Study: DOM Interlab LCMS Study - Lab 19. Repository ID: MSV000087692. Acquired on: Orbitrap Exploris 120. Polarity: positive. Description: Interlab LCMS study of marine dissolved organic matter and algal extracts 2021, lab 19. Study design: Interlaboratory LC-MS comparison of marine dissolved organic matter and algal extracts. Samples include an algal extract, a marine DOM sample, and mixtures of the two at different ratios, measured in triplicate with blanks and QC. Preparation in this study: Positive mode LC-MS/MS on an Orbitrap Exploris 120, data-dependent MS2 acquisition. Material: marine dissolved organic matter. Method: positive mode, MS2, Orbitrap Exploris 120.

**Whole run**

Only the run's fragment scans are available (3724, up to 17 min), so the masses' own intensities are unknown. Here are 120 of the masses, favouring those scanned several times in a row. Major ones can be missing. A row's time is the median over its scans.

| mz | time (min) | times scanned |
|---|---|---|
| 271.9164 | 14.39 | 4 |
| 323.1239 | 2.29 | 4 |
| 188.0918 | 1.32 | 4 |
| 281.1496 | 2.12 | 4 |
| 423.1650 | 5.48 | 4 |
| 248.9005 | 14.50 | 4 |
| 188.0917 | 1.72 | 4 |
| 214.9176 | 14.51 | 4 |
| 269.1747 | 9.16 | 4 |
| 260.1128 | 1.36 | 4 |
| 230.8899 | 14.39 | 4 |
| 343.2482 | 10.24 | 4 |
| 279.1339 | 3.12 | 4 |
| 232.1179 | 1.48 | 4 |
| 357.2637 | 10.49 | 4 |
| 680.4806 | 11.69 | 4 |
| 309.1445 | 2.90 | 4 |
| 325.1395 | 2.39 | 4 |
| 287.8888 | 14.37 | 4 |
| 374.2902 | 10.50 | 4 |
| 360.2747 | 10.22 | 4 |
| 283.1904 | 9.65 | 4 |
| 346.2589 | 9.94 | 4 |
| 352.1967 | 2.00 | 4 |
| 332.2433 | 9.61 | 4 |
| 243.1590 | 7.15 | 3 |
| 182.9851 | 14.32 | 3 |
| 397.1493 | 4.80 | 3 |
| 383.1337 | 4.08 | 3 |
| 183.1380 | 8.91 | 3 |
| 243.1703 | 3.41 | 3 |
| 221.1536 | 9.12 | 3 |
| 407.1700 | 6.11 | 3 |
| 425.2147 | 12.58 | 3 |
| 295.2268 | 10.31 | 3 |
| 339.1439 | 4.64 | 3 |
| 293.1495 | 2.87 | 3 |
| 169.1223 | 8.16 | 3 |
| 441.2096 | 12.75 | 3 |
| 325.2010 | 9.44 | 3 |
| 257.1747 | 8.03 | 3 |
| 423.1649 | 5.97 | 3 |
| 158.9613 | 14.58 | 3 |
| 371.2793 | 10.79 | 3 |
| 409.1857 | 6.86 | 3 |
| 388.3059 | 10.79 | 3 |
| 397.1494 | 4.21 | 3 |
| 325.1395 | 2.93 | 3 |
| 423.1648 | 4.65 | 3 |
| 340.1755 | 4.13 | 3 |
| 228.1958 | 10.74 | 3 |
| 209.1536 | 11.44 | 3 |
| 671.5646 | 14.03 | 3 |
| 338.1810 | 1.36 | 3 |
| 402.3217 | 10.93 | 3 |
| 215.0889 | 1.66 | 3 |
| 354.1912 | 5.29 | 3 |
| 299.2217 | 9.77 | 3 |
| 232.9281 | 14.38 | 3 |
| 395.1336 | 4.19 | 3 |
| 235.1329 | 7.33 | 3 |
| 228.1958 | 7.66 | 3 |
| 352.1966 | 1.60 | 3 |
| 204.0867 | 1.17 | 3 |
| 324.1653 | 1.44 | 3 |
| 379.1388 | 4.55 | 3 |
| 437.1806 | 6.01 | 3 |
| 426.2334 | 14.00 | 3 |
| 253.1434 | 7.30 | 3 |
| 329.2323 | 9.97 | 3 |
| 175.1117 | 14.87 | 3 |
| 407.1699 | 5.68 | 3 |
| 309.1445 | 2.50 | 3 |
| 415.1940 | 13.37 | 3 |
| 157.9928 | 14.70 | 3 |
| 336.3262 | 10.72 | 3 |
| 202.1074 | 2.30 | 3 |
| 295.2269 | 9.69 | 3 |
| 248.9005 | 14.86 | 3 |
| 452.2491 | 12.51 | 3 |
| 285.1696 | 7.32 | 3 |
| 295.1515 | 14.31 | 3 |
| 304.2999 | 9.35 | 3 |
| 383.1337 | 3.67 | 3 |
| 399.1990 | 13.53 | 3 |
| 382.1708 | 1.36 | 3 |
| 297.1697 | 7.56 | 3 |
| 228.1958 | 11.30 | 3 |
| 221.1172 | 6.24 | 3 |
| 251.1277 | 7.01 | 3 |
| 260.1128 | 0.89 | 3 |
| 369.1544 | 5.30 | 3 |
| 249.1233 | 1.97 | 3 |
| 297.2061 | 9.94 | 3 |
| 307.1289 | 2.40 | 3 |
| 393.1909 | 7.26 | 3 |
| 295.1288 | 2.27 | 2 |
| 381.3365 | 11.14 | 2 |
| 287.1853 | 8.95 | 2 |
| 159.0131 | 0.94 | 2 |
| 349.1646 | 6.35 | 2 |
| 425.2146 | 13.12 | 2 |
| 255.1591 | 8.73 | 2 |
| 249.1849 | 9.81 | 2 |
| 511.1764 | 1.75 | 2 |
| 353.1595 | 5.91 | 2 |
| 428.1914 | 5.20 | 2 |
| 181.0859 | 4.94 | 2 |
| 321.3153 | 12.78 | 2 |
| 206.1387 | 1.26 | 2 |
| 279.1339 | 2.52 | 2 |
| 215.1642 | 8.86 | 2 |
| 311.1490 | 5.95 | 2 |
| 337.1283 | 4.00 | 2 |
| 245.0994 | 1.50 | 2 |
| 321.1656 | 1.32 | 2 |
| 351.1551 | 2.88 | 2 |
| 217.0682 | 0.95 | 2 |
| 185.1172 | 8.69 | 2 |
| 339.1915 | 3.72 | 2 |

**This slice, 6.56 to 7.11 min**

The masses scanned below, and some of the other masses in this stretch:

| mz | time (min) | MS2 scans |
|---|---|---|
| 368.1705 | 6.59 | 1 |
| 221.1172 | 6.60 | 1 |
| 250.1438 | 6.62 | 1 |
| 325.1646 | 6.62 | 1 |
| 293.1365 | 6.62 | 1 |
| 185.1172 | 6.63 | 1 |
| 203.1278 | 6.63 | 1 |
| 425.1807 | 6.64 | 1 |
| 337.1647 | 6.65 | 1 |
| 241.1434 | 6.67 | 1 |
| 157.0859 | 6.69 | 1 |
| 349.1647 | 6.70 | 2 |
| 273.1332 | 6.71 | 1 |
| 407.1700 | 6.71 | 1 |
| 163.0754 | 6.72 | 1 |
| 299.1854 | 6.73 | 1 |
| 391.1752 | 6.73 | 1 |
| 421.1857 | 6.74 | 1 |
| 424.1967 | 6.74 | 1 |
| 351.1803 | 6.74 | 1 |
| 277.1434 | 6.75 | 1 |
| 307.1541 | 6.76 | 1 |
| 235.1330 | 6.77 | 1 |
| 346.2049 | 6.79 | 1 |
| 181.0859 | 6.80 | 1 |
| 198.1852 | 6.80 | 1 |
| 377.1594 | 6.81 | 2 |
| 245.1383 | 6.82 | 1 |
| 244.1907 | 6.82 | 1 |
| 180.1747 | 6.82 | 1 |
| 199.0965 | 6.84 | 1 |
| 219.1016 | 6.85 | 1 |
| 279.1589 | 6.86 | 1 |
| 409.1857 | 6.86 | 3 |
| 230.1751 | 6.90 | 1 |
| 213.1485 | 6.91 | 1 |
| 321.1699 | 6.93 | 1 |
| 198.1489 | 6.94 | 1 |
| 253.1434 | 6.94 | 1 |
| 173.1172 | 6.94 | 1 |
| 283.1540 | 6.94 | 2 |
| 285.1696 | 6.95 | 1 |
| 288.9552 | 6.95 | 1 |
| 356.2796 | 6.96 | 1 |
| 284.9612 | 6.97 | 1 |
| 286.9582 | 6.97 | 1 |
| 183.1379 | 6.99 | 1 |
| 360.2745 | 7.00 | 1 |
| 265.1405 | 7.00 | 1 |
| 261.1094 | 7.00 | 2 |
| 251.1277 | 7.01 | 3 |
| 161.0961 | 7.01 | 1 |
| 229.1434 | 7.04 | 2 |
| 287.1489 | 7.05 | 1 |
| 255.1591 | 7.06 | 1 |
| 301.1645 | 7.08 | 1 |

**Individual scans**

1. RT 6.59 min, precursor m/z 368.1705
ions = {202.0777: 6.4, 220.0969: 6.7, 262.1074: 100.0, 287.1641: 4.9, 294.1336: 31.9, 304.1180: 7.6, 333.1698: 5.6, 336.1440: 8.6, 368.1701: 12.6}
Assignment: Composition C18H26NO7+; not identified further. (p = 1.00).
Assigned peaks:
220.0969 = C12H14NO3+
262.1074 = C14H16NO4+
294.1336 = C15H20NO5+
304.1180 = C16H18NO5+
336.1440 = C17H22NO6+
368.1701 = C18H26NO7+ precursor

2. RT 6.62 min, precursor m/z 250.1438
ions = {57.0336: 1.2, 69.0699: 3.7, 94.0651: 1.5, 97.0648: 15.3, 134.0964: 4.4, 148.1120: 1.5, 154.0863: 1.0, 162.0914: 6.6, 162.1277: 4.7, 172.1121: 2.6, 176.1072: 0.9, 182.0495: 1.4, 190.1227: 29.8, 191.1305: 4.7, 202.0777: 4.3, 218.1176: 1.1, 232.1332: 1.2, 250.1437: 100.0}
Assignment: Composition C14H20NO3+; not identified further. (p = 1.00).
Assigned peaks:
69.0699 = C5H9+
94.0651 = C6H8N+
97.0648 = C6H9O+
134.0964 = C9H12N+
148.1120 = C10H14N+
162.0914 = C10H12NO+
162.1277 = C11H16N+
172.1121 = C12H14N+
190.1227 = C12H16NO+
191.1305 = C12H17NO+•
250.1437 = C14H20NO3+ precursor

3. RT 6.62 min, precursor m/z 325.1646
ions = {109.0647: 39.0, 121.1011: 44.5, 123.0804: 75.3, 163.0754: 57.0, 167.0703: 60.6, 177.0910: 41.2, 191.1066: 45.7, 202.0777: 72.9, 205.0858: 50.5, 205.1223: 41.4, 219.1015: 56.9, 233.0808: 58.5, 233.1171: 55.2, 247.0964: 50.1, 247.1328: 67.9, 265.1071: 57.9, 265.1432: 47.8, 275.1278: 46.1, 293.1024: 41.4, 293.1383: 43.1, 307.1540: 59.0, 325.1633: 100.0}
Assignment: Composition C17H25O6+; not identified further. (p = 1.00).
Assigned peaks:
109.0647 = C7H9O+
163.0754 = C10H11O2+
167.0703 = C9H11O3+
177.0910 = C11H13O2+
191.1066 = C12H15O2+
205.0858 = C12H13O3+
205.1223 = C13H17O2+
219.1015 = C13H15O3+
233.1171 = C14H17O3+
247.0964 = C14H15O4+
247.1328 = C15H19O3+
265.1071 = C14H17O5+
265.1432 = C15H21O4+
275.1278 = C16H19O4+
293.1383 = C16H21O5+
307.1540 = C17H23O5+
325.1633 = C17H25O6+ precursor

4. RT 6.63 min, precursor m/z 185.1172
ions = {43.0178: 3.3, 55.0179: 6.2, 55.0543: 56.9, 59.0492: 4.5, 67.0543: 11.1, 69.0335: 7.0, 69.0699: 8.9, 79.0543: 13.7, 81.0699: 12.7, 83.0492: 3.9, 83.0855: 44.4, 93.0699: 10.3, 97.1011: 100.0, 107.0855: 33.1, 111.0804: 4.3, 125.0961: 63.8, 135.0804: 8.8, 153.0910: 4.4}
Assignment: Level 3: related to the [M+H-H2O]+ ion of Azelaic acid, O=C(O)CCCCCCCC(=O)O, with +CH2 (+14.0157 Da). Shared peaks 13, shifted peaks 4. That gives C10H17O3+. Probably one more CH2 (methylated form or homolog); the site is not known. The scaffold is a hypothesis.
Assigned peaks:
55.0179 = C3H3O+
55.0543 = C4H7+
59.0492 = C3H7O+
67.0543 = C5H7+
69.0335 = C4H5O+
69.0699 = C5H9+
79.0543 = C6H7+
81.0699 = C6H9+
83.0492 = C5H7O+
83.0855 = C6H11+
93.0699 = C7H9+
97.1011 = C7H13+
107.0855 = C8H11+
111.0804 = C7H11O+
125.0961 = C8H13O+
135.0804 = C9H11O+

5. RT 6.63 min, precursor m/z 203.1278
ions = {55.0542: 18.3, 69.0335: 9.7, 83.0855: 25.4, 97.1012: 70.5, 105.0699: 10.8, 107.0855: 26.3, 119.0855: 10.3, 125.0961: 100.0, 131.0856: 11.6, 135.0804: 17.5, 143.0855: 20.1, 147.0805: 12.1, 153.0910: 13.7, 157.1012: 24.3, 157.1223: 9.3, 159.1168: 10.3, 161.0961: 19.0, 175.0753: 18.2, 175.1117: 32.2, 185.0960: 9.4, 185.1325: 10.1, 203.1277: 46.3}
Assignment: C10H19O4+; most likely C10H18O4 as [M+H]+. No structure assigned. (p = 0.96).
Assigned peaks:
55.0542 = C4H7+
69.0335 = C4H5O+
83.0855 = C6H11+
97.1012 = C7H13+
105.0699 = C8H9+
107.0855 = C8H11+
119.0855 = C9H11+
125.0961 = C8H13O+
131.0856 = C10H11+
135.0804 = C9H11O+
153.0910 = C9H13O2+
157.1223 = C9H17O2+
203.1277 = C10H19O4+ precursor
Possible structures for C10H18O4 [M+H]+ (probability):
COC(=O)CCCCCCCC(=O)O 0.15
Sebacic acid, O=C(O)CCCCCCCCC(=O)O 0.09
none of these 0.76

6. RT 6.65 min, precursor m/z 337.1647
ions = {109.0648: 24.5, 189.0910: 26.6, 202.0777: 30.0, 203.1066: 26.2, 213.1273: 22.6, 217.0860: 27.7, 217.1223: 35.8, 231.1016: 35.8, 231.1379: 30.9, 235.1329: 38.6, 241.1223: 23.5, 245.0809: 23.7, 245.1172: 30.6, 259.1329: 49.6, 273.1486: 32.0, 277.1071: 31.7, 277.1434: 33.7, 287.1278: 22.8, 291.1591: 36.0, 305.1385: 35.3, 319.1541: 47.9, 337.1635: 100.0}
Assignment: Composition C18H25O6+; not identified further. (p = 0.99).
Assigned peaks:
109.0648 = C7H9O+
189.0910 = C12H13O2+
203.1066 = C13H15O2+
213.1273 = C15H17O+
217.0860 = C13H13O3+
217.1223 = C14H17O2+
231.1016 = C14H15O3+
231.1379 = C15H19O2+
235.1329 = C14H19O3+
241.1223 = C16H17O2+
245.1172 = C15H17O3+
259.1329 = C16H19O3+
273.1486 = C17H21O3+
277.1071 = C15H17O5+
277.1434 = C16H21O4+
287.1278 = C17H19O4+
291.1591 = C17H23O4+
305.1385 = C17H21O5+
319.1541 = C18H23O5+
337.1635 = C18H25O6+ precursor

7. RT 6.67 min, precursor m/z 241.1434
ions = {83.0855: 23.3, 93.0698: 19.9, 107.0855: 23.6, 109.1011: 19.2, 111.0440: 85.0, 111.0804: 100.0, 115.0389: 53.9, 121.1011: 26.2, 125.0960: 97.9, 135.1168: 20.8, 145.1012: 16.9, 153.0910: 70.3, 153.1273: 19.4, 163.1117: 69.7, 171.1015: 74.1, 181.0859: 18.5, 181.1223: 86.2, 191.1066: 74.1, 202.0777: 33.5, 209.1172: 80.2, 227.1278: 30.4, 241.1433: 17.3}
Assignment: Composition C13H21O4+; not identified further. (p = 0.99).
Assigned peaks:
83.0855 = C6H11+
93.0698 = C7H9+
107.0855 = C8H11+
109.1011 = C8H13+
111.0440 = C6H7O2+
111.0804 = C7H11O+
115.0389 = C5H7O3+
125.0960 = C8H13O+
135.1168 = C10H15+
145.1012 = C11H13+
153.0910 = C9H13O2+
153.1273 = C10H17O+
163.1117 = C11H15O+
171.1015 = C9H15O3+
181.0859 = C10H13O3+
181.1223 = C11H17O2+
191.1066 = C12H15O2+
209.1172 = C12H17O3+
227.1278 = C12H19O4+
241.1433 = C13H21O4+ precursor
Possible structures for C13H20O4 [M+H]+ (probability):
methyl 7-(3-hydroxy-5-oxocyclopenten-1-yl)heptanoate, COC(=O)CCCCCCC1=CC(O)CC1=O 0.09
methyl 7-(2,5-dioxocyclopentyl)heptanoate, COC(=O)CCCCCCC1C(=O)CCC1=O 0.09
methyl 7-(2-methyl-5-oxo-2H-furan-4-yl)heptanoate, COC(=O)CCCCCCC1=CC(C)OC1=O 0.04
methyl 7-(4-hydroxy-5-oxocyclopenten-1-yl)heptanoate, COC(=O)CCCCCCC1=CCC(O)C1=O 0.04
none of these 0.74

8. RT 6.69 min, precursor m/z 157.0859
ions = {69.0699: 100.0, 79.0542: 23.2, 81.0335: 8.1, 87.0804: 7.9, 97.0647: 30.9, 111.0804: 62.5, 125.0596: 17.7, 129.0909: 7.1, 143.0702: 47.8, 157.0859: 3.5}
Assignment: Composition C8H13O3+; not identified further. (p = 1.00).
Assigned peaks:
69.0699 = C5H9+
79.0542 = C6H7+
81.0335 = C5H5O+
87.0804 = C5H11O+
97.0647 = C6H9O+
111.0804 = C7H11O+
125.0596 = C7H9O2+
129.0909 = C7H13O2+
143.0702 = C7H11O3+
157.0859 = C8H13O3+ precursor

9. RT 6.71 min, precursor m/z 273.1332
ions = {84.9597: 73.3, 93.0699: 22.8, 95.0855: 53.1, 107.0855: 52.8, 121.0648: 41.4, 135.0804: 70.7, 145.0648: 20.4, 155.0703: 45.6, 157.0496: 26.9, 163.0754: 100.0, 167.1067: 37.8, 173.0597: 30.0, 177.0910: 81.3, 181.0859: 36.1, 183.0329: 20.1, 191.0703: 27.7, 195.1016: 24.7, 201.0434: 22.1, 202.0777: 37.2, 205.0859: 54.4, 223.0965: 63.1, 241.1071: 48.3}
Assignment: C13H21O6+; most likely C13H20O6 as [M+H]+. No structure assigned. (p = 0.96).
Assigned peaks:
93.0699 = C7H9+
95.0855 = C7H11+
107.0855 = C8H11+
121.0648 = C8H9O+
135.0804 = C9H11O+
145.0648 = C10H9O+
155.0703 = C8H11O3+
157.0496 = C7H9O4+
163.0754 = C10H11O2+
167.1067 = C10H15O2+
173.0597 = C11H9O2+
177.0910 = C11H13O2+
181.0859 = C10H13O3+
191.0703 = C11H11O3+
195.1016 = C11H15O3+
205.0859 = C12H13O3+
223.0965 = C12H15O4+
241.1071 = C12H17O5+

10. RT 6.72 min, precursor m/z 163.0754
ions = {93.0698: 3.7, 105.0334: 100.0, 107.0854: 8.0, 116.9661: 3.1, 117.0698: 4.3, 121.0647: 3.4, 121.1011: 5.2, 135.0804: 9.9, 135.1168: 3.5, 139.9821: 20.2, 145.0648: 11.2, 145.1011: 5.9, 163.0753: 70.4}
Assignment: Composition C10H11O2+; not identified further. (p = 1.00).
Assigned peaks:
105.0334 = C7H5O+
107.0854 = C8H11+
117.0698 = C9H9+
135.0804 = C9H11O+
145.0648 = C10H9O+
163.0753 = C10H11O2+ precursor

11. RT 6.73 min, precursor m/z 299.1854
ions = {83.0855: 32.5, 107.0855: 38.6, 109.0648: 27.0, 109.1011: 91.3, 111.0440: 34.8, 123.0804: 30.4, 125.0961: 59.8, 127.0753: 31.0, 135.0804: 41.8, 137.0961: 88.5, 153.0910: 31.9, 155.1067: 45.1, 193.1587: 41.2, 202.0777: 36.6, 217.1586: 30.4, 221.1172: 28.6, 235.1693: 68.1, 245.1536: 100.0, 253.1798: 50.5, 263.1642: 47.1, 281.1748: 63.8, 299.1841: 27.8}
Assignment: Composition C16H27O5+; not identified further. (p = 1.00).
Assigned peaks:
83.0855 = C6H11+
107.0855 = C8H11+
109.0648 = C7H9O+
109.1011 = C8H13+
111.0440 = C6H7O2+
125.0961 = C8H13O+
127.0753 = C7H11O2+
135.0804 = C9H11O+
153.0910 = C9H13O2+
155.1067 = C9H15O2+
193.1587 = C13H21O+
217.1586 = C15H21O+
221.1172 = C13H17O3+
235.1693 = C15H23O2+
245.1536 = C16H21O2+
253.1798 = C15H25O3+
263.1642 = C16H23O3+
281.1748 = C16H25O4+
299.1841 = C16H27O5+ precursor

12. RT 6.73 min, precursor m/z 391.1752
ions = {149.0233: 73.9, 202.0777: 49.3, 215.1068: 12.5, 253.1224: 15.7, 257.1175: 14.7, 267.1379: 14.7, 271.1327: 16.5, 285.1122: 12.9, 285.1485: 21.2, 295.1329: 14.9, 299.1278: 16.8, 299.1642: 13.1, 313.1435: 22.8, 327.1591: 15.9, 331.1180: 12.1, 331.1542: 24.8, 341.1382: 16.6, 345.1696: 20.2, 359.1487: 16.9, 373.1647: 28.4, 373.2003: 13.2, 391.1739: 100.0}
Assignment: C21H27O7+; most likely C21H26O7 as [M+H]+. No structure assigned. (p = 0.78).
Assigned peaks:
149.0233 = C8H5O3+
215.1068 = C14H15O2+
253.1224 = C17H17O2+
257.1175 = C16H17O3+
267.1379 = C18H19O2+
271.1327 = C17H19O3+
285.1122 = C17H17O4+
285.1485 = C18H21O3+
295.1329 = C19H19O3+
299.1278 = C18H19O4+
299.1642 = C19H23O3+
313.1435 = C19H21O4+
327.1591 = C20H23O4+
331.1180 = C18H19O6+
331.1542 = C19H23O5+
341.1382 = C20H21O5+
345.1696 = C20H25O5+
359.1487 = C20H23O6+
373.1647 = C21H25O6+
391.1739 = C21H27O7+ precursor

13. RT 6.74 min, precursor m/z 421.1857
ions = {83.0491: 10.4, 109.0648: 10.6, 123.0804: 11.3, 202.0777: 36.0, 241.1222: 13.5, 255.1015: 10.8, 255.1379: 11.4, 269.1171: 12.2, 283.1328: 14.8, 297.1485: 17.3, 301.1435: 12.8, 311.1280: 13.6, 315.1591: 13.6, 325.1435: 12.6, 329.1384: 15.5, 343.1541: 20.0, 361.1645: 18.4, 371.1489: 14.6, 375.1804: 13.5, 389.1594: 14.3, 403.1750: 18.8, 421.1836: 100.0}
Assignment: C22H29O8+; most likely C22H28O8 as [M+H]+. No structure assigned. (p = 0.85).
Assigned peaks:
83.0491 = C5H7O+
109.0648 = C7H9O+
241.1222 = C16H17O2+
255.1015 = C16H15O3+
255.1379 = C17H19O2+
269.1171 = C17H17O3+
283.1328 = C18H19O3+
297.1485 = C19H21O3+
301.1435 = C18H21O4+
311.1280 = C19H19O4+
315.1591 = C19H23O4+
325.1435 = C20H21O4+
329.1384 = C19H21O5+
343.1541 = C20H23O5+
361.1645 = C20H25O6+
371.1489 = C21H23O6+
375.1804 = C21H27O6+
389.1594 = C21H25O7+
403.1750 = C22H27O7+
421.1836 = C22H29O8+ precursor

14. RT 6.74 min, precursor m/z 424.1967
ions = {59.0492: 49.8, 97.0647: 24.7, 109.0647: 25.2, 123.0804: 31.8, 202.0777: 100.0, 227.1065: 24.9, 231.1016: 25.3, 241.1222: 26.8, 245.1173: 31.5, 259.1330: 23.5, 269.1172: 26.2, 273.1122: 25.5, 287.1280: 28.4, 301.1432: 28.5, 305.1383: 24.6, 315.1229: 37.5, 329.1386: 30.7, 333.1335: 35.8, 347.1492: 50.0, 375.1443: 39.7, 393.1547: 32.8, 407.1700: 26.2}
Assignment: C21H30NO8+; most likely C21H26O8 as [M+NH4]+. No structure assigned. (p = 0.95).
Assigned peaks:
59.0492 = C3H7O+
97.0647 = C6H9O+
109.0647 = C7H9O+
227.1065 = C15H15O2+
231.1016 = C14H15O3+
241.1222 = C16H17O2+
245.1173 = C15H17O3+
259.1330 = C16H19O3+
273.1122 = C16H17O4+
287.1280 = C17H19O4+
301.1432 = C18H21O4+
305.1383 = C17H21O5+
315.1229 = C18H19O5+
329.1386 = C19H21O5+
333.1335 = C18H21O6+
347.1492 = C19H23O6+
375.1443 = C20H23O7+
393.1547 = C20H25O8+
407.1700 = C21H27O8+

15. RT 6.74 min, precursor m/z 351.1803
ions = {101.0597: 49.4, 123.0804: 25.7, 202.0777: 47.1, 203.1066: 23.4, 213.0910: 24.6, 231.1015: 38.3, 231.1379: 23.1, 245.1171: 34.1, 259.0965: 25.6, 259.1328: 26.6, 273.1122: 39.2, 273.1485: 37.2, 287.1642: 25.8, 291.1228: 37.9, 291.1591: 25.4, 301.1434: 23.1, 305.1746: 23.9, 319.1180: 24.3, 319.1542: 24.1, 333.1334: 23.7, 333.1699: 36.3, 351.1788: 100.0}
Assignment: C19H27O6+; most likely C19H26O6 as [M+H]+. No structure assigned. (p = 0.83).
Assigned peaks:
101.0597 = C5H9O2+
203.1066 = C13H15O2+
231.1015 = C14H15O3+
231.1379 = C15H19O2+
245.1171 = C15H17O3+
259.1328 = C16H19O3+
273.1122 = C16H17O4+
273.1485 = C17H21O3+
287.1642 = C18H23O3+
291.1228 = C16H19O5+
291.1591 = C17H23O4+
301.1434 = C18H21O4+
305.1746 = C18H25O4+
319.1542 = C18H23O5+
333.1699 = C19H25O5+
351.1788 = C19H27O6+ precursor

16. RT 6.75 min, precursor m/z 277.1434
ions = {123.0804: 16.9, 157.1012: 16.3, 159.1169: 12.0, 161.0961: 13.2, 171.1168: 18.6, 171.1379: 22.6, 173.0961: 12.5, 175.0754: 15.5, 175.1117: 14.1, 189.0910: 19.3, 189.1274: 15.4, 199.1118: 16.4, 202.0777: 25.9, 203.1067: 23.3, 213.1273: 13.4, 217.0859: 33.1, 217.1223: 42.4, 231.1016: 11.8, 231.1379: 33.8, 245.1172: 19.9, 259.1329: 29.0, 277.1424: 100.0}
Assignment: Composition C16H21O4+; not identified further. (p = 1.00).
Assigned peaks:
157.1012 = C12H13+
159.1169 = C12H15+
161.0961 = C11H13O+
171.1168 = C13H15+
173.0961 = C12H13O+
175.0754 = C11H11O2+
175.1117 = C12H15O+
189.0910 = C12H13O2+
189.1274 = C13H17O+
199.1118 = C14H15O+
203.1067 = C13H15O2+
213.1273 = C15H17O+
217.0859 = C13H13O3+
217.1223 = C14H17O2+
231.1016 = C14H15O3+
231.1379 = C15H19O2+
245.1172 = C15H17O3+
259.1329 = C16H19O3+
277.1424 = C16H21O4+ precursor

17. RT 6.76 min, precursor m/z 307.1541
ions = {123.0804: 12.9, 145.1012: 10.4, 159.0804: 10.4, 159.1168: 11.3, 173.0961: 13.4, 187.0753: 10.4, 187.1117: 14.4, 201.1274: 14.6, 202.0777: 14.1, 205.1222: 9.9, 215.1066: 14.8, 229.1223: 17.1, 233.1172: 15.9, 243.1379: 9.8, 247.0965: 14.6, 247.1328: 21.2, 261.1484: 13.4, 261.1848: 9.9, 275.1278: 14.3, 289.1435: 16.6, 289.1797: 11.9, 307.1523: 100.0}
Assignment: Composition C17H23O5+; not identified further. (p = 1.00).
Assigned peaks:
145.1012 = C11H13+
159.0804 = C11H11O+
159.1168 = C12H15+
173.0961 = C12H13O+
187.0753 = C12H11O2+
187.1117 = C13H15O+
201.1274 = C14H17O+
205.1222 = C13H17O2+
215.1066 = C14H15O2+
229.1223 = C15H17O2+
233.1172 = C14H17O3+
243.1379 = C16H19O2+
247.0965 = C14H15O4+
247.1328 = C15H19O3+
261.1484 = C16H21O3+
275.1278 = C16H19O4+
289.1435 = C17H21O4+
307.1523 = C17H23O5+ precursor

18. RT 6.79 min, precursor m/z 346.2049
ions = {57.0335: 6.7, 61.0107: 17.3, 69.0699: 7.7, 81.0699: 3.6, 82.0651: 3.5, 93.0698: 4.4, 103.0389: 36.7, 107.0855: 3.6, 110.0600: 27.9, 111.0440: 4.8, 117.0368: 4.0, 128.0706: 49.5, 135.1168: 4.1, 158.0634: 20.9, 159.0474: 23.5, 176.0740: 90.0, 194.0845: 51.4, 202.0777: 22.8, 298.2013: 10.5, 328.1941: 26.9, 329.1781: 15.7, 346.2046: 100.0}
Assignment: Tentative composition C17H32NO4S+. (p = 0.87).
Assigned peaks:
57.0335 = C3H5O+
61.0107 = C2H5S+
69.0699 = C5H9+
81.0699 = C6H9+
93.0698 = C7H9+
103.0389 = C4H7O3+
107.0855 = C8H11+
110.0600 = C6H8NO+
111.0440 = C6H7O2+
117.0368 = C5H9OS+
128.0706 = C6H10NO2+
135.1168 = C10H15+
158.0634 = C7H12NOS+
159.0474 = C7H11O2S+
176.0740 = C7H14NO2S+
194.0845 = C7H16NO3S+
298.2013 = C16H28NO4+
328.1941 = C17H30NO3S+
329.1781 = C17H29O4S+
346.2046 = C17H32NO4S+ precursor

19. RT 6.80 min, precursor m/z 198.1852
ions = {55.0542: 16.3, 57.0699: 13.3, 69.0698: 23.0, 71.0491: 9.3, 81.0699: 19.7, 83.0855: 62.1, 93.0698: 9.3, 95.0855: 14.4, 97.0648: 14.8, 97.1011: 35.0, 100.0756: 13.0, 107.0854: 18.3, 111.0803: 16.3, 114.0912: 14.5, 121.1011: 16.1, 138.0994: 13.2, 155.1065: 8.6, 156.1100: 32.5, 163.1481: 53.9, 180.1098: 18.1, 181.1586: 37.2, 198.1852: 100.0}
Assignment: Composition C12H24NO+; not identified further. (p = 1.00).
Assigned peaks:
55.0542 = C4H7+
57.0699 = C4H9+
69.0698 = C5H9+
71.0491 = C4H7O+
81.0699 = C6H9+
83.0855 = C6H11+
93.0698 = C7H9+
95.0855 = C7H11+
97.0648 = C6H9O+
97.1011 = C7H13+
100.0756 = C5H10NO+
107.0854 = C8H11+
111.0803 = C7H11O+
114.0912 = C6H12NO+
163.1481 = C12H19+
181.1586 = C12H21O+
198.1852 = C12H24NO+ precursor

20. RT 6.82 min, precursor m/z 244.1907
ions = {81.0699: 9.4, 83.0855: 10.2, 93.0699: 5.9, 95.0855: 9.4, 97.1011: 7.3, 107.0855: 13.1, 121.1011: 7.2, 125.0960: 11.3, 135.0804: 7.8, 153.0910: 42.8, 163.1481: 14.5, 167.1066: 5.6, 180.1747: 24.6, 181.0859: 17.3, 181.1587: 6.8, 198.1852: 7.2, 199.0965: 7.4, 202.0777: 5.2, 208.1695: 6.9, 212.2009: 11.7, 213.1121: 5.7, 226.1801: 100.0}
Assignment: C13H26NO3+; most likely C13H25NO3 as [M+H]+. No structure assigned. (p = 0.94). Class: Fatty Acyls.
Assigned peaks:
81.0699 = C6H9+
83.0855 = C6H11+
93.0699 = C7H9+
95.0855 = C7H11+
97.1011 = C7H13+
107.0855 = C8H11+
125.0960 = C8H13O+
163.1481 = C12H19+
167.1066 = C10H15O2+
180.1747 = C12H22N+
181.1587 = C12H21O+
198.1852 = C12H24NO+
208.1695 = C13H22NO+
226.1801 = C13H24NO2+
Possible structures for C13H25NO3 [M+H]+ (probability):
13-amino-13-oxotridecanoic acid, NC(=O)CCCCCCCCCCCC(=O)O (in silico) 0.21
none of these 0.79

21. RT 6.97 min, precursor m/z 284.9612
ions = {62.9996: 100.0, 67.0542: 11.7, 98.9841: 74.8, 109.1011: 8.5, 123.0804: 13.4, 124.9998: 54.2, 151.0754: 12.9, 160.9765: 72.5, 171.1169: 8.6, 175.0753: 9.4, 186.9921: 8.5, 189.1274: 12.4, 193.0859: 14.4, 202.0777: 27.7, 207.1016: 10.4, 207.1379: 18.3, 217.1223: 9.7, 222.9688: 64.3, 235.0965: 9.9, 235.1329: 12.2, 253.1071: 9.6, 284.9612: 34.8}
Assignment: Likely Tris(2-chloroethyl) phosphate, O=P(OCCCl)(OCCCl)OCCCl (C6H12Cl3O4P, [M+H]+). (p = 0.71).
Assigned peaks:
67.0542 = C5H7+
284.9612 = C6H13Cl3O4P+ precursor
Possible structures for C6H12Cl3O4P [M+H]+ (probability):
Tris(2-chloroethyl) phosphate, O=P(OCCCl)(OCCCl)OCCCl 0.71
none of these 0.29

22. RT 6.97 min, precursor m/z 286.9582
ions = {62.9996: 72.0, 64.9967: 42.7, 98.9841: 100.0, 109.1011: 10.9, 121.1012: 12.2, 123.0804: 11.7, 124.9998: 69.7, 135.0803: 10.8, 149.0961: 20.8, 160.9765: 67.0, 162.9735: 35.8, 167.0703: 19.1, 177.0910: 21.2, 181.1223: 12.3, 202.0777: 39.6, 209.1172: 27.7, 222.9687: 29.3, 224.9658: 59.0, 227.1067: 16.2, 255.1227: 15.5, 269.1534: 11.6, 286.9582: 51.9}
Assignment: Tentative composition C6H13Cl3O4P+. The selected precursor is its M+2 isotope peak.

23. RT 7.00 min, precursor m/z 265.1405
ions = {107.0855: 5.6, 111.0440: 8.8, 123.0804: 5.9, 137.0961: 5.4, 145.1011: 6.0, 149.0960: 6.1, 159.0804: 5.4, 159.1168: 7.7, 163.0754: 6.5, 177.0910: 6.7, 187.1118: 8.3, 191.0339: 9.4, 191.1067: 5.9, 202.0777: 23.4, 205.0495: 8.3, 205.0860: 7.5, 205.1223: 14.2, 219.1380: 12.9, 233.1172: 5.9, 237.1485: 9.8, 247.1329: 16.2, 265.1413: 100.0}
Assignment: C13H22NaO4+; most likely C13H22O4 as [M+Na]+. No structure assigned. This ion alone may not settle the call. (p = 0.77).
Assigned peaks:
107.0855 = C8H11+
111.0440 = C6H7O2+
145.1011 = C11H13+
149.0960 = C10H13O+
159.0804 = C11H11O+
159.1168 = C12H15+
163.0754 = C10H11O2+
177.0910 = C11H13O2+
187.1118 = C13H15O+
191.1067 = C12H15O2+
205.1223 = C13H17O2+
265.1413 = C13H22NaO4+ precursor

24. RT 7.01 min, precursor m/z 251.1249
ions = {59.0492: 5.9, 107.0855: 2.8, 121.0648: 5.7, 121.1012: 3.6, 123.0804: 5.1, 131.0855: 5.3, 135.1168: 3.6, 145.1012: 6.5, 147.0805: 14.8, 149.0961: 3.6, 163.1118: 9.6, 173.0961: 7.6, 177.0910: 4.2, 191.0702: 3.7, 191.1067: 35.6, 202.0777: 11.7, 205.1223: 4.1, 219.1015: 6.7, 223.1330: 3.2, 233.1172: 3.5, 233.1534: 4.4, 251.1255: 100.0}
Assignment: C12H20NaO4+; most likely C12H20O4 as [M+Na]+. No structure assigned. A better scan would help confirm this. (p = 0.80).
Assigned peaks:
59.0492 = C3H7O+
107.0855 = C8H11+
121.0648 = C8H9O+
131.0855 = C10H11+
135.1168 = C10H15+
145.1012 = C11H13+
147.0805 = C10H11O+
149.0961 = C10H13O+
163.1118 = C11H15O+
173.0961 = C12H13O+
177.0910 = C11H13O2+
191.1067 = C12H15O2+
251.1255 = C12H20NaO4+ precursor

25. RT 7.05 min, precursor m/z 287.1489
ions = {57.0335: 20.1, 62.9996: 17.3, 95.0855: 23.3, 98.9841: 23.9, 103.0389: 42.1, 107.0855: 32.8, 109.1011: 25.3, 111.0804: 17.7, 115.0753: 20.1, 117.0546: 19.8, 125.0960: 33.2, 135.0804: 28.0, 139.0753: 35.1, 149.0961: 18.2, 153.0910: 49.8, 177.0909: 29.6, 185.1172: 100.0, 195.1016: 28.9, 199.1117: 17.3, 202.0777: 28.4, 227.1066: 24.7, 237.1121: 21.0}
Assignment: C14H23O6+; most likely C14H22O6 as [M+H]+. No structure assigned. (p = 0.84).
Assigned peaks:
57.0335 = C3H5O+
95.0855 = C7H11+
103.0389 = C4H7O3+
107.0855 = C8H11+
109.1011 = C8H13+
111.0804 = C7H11O+
115.0753 = C6H11O2+
117.0546 = C5H9O3+
125.0960 = C8H13O+
135.0804 = C9H11O+
139.0753 = C8H11O2+
149.0961 = C10H13O+
153.0910 = C9H13O2+
177.0909 = C11H13O2+
185.1172 = C10H17O3+
195.1016 = C11H15O3+
237.1121 = C13H17O4+

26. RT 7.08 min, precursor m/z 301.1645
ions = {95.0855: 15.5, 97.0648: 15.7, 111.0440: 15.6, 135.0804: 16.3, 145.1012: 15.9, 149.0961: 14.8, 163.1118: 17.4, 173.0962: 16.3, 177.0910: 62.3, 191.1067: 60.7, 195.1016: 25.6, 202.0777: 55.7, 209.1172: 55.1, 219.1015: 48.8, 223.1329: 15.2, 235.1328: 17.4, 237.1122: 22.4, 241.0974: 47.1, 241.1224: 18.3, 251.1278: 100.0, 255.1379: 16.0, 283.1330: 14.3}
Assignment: Tentative composition C15H25O6+. (p = 0.82).
Assigned peaks:
95.0855 = C7H11+
97.0648 = C6H9O+
111.0440 = C6H7O2+
135.0804 = C9H11O+
145.1012 = C11H13+
149.0961 = C10H13O+
163.1118 = C11H15O+
173.0962 = C12H13O+
191.1067 = C12H15O2+
195.1016 = C11H15O3+
209.1172 = C12H17O3+
219.1015 = C13H15O3+
223.1329 = C13H19O3+
235.1328 = C14H19O3+
237.1122 = C13H17O4+
251.1278 = C14H19O4+

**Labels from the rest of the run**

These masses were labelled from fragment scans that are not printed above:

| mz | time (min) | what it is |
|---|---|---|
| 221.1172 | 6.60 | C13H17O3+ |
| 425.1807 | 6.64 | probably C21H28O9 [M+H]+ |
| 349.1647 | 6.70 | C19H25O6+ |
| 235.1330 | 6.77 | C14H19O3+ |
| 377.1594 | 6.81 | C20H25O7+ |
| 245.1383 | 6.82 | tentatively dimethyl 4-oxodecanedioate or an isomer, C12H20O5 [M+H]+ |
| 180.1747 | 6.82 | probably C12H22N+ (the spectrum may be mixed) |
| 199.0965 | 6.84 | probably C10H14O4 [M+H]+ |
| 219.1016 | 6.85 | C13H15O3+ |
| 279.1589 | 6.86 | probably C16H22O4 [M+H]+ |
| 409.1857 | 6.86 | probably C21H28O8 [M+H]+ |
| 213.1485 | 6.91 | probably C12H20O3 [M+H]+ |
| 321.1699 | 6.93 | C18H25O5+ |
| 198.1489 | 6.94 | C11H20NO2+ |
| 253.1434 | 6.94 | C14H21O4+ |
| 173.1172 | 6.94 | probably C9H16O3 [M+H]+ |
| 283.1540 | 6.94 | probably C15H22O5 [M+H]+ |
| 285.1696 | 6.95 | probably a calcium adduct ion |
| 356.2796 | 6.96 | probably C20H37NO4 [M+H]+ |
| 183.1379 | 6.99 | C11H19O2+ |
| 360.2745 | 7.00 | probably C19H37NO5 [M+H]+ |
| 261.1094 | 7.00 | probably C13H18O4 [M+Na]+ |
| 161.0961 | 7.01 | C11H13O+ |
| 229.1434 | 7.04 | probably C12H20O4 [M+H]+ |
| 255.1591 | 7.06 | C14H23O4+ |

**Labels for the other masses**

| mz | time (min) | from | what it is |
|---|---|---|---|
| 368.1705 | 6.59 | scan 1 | C18H26NO7+ |
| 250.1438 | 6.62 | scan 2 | C14H20NO3+ |
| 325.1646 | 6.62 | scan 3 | C17H25O6+ |
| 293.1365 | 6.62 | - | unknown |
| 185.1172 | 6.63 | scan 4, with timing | probably [M+H-H2O]+ of the molecule that gives 203.1278 (C10H18O4) |
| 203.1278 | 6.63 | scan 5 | probably C10H18O4 [M+H]+ |
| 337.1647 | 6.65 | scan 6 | C18H25O6+ |
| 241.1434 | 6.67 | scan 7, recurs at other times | C13H21O4+ (perhaps background, or a peak's tail) |
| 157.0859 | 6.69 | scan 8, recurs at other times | C8H13O3+ (perhaps background, or a peak's tail) |
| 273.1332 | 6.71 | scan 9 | probably C13H20O6 [M+H]+ |
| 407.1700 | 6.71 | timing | probably [M+H]+ of the molecule that gives 424.1967 (C21H26O8) |
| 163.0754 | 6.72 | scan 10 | C10H11O2+ |
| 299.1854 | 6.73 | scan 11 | C16H27O5+ |
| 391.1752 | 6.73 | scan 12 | probably C21H26O7 [M+H]+ |
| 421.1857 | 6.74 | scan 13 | probably C22H28O8 [M+H]+ |
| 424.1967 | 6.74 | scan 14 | probably C21H26O8 [M+NH4]+ |
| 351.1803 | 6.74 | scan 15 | probably C19H26O6 [M+H]+ |
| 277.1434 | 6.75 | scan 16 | C16H21O4+ |
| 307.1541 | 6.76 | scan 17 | C17H23O5+ |
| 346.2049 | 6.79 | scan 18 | tentatively C17H32NO4S+ |
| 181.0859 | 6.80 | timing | probably [M+H-H2O]+ of the molecule that gives 199.0965 (C10H14O4) |
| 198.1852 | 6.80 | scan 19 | C12H24NO+ |
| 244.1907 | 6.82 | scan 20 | probably C13H25NO3 [M+H]+ |
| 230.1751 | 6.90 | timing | probably [M+NH4]+ of the molecule that gives 213.1485 (C12H20O3) |
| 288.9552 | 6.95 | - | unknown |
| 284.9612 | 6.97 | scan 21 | likely Tris(2-chloroethyl) phosphate, C6H12Cl3O4P [M+H]+, usually a lab contaminant |
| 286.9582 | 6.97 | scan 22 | perhaps an isotope peak of C6H13Cl3O4P+ |
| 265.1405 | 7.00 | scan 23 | probably C13H22O4 [M+Na]+ |
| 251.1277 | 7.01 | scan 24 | probably C12H20O4 [M+Na]+ |
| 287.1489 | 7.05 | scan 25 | probably C14H22O6 [M+H]+ |
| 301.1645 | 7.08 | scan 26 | tentatively C15H25O6+ |

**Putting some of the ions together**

- At 6.63 min, 2 masses probably come from one molecule, C10H18O4: 203.1278 [M+H]+ and 185.1172 [M+H-H2O]+.
- At 6.74 min, 2 masses probably come from one molecule, C21H26O8: 424.1967 [M+NH4]+ and 407.1700 [M+H]+.
- At 6.84 min, 2 masses probably come from one molecule, C10H14O4: 199.0965 [M+H]+ and 181.0859 [M+H-H2O]+.
- At 6.91 min, 2 masses probably come from one molecule, C12H20O3: 213.1485 [M+H]+ and 230.1751 [M+NH4]+.